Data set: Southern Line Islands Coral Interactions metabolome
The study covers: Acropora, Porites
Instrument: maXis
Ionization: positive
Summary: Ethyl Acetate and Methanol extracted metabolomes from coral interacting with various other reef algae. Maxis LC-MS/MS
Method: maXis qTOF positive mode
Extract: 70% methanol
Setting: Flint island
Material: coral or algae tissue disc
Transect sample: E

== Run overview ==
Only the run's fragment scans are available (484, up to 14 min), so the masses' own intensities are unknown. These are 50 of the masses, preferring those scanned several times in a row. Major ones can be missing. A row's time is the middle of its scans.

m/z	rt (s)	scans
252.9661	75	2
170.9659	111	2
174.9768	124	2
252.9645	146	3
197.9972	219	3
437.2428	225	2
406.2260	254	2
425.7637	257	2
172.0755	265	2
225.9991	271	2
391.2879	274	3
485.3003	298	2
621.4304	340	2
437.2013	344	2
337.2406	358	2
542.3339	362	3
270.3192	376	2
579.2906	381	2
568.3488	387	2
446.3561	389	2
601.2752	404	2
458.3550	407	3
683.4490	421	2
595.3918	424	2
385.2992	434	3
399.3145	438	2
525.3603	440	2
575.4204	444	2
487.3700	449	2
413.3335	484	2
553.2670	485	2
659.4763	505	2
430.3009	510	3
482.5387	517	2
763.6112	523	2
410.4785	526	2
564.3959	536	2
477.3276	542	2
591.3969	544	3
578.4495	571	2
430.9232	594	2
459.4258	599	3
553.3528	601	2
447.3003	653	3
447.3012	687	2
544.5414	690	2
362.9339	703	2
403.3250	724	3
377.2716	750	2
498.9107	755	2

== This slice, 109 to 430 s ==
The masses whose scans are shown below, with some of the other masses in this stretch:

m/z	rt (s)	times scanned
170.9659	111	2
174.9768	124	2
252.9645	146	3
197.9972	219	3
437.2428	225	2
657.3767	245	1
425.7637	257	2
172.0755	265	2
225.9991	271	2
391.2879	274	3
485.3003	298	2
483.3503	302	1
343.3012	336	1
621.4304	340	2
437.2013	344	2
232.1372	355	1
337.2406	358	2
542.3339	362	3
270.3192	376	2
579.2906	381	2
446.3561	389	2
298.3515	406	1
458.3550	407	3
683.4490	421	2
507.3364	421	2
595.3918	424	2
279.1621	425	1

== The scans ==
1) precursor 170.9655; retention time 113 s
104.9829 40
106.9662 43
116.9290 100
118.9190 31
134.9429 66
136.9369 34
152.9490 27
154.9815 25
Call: Likely inorganic or metal-containing ion. This scan alone may not settle the call.

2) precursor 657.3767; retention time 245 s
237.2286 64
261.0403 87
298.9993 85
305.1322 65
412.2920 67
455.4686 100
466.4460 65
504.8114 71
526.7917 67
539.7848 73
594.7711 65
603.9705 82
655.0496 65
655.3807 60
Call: Best ion formula, uncertain: C28H58NaO15+. This ion alone may not settle the call.

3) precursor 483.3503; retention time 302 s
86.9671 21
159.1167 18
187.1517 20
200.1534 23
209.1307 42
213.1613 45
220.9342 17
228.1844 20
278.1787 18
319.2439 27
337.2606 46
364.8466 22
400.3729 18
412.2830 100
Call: [M+NH4]+ of C26H43NO6; probably glycocholic acid, CC(CCC(=O)NCC(=O)O)C1CCC2C3C(O)CC4CC(O)CCC4(C)C3CC(O)C12C or a near isomer. This scan alone may not settle the call.
Chance of each structure for C26H43NO6 [M+NH4]+:
glycocholic acid, CC(CCC(=O)NCC(=O)O)C1CCC2C3C(O)CC4CC(O)CCC4(C)C3CC(O)C12C, p=15%
CC(CCC(=O)NCC(=O)O)C1CCC2C3CC(O)C4CC(O)CCC4(C)C3CC(O)C12C, p=8%
CC(CCC(=O)NCC(=O)O)C1CCC2C3(O)CCC4CC(O)CCC4(C)C3CC(O)C12C, p=7%
glycohyocholic acid, CC(CCC(=O)NCC(=O)O)C1CCC2C3C(O)C(O)C4CC(O)CCC4(C)C3CCC12C, p=5%
CC(CCC(=O)C(N)C(=O)O)C1CCC2C3C(O)CC4CC(O)CCC4(C)C3CC(O)C12C, p=3%
other, p=62%
Assigned peaks:
159.1167 = C12H15+
319.2439 = C24H31+
412.2830 = C26H38NO3+

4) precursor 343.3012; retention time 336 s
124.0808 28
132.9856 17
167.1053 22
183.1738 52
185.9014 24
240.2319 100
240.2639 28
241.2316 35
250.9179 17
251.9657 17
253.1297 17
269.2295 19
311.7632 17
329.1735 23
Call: Best ion formula, uncertain: C19H39N2O3+. This scan alone may not settle the call. Some main peaks are unassigned, so the spectrum may be mixed.

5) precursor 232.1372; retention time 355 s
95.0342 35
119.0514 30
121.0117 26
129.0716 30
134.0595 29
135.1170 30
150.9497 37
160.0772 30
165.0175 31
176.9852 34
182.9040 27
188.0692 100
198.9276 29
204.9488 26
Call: Best ion formula, uncertain: C14H18NO2+. This scan alone may not settle the call. Some main peaks are unassigned, so the spectrum may be mixed.

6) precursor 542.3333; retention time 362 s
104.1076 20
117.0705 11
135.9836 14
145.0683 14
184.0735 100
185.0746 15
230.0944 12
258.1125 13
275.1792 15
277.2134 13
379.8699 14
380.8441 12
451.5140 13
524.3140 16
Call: Best ion formula, uncertain: C28H49NO7P+. This scan alone may not settle the call.
Assigned peaks:
104.1076 = C5H14NO+
117.0705 = C9H9+
184.0735 = C5H15NO4P+
277.2134 = C18H29O2+
524.3140 = C28H47NO6P+ loss of H2O

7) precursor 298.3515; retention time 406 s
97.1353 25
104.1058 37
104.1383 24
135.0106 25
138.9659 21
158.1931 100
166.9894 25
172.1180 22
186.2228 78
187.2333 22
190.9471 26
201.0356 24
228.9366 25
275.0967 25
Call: Best ion formula, uncertain: C20H44N+. This scan alone may not settle the call. Some main peaks are unassigned, so the spectrum may be mixed.

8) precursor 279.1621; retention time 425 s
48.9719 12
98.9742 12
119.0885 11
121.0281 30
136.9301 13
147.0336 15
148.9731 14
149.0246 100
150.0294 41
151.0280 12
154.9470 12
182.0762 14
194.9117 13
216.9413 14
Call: Best ion formula, uncertain: C16H23O4+. This scan alone may not settle the call. Some main peaks are unassigned, so the spectrum may be mixed.

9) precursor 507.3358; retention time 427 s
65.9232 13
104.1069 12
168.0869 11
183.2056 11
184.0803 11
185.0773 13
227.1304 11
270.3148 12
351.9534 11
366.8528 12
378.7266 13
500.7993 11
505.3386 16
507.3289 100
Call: Best ion formula, uncertain: C27H48NaO7+. This ion alone may not settle the call. Some main peaks are unassigned, so the spectrum may be mixed.

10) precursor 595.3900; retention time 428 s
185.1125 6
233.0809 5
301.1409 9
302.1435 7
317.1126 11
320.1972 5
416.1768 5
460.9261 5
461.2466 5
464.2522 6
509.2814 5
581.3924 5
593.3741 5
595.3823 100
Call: Best ion formula, uncertain: C31H56NaO9+. This ion alone may not settle the call.

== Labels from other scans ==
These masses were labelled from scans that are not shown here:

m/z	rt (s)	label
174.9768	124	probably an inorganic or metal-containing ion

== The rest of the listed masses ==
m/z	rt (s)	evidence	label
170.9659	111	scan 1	probably an inorganic or metal-containing ion
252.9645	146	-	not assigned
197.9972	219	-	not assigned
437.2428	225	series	likely a PEG-type polymer or detergent, one of a series 44.026 Da apart in neutral mass
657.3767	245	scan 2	tentatively C28H58NaO15+, in a PEG-type series, so probably a contaminant
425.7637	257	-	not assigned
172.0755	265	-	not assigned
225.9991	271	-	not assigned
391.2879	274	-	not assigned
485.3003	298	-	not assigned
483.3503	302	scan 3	likely glycocholic acid or an isomer, C26H43NO6 [M+NH4]+
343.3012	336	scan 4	tentatively C19H39N2O3+ (the spectrum may be mixed)
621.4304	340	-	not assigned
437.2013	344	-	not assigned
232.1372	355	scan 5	tentatively C14H18NO2+ (the spectrum may be mixed)
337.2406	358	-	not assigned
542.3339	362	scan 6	tentatively C28H49NO7P+
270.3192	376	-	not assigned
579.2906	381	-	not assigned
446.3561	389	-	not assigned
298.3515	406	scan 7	tentatively C20H44N+ (the spectrum may be mixed)
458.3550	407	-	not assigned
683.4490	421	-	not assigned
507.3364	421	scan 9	tentatively C27H48NaO7+ (the spectrum may be mixed)
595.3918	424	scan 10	tentatively C31H56NaO9+
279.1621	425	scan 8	tentatively C16H23O4+ (the spectrum may be mixed)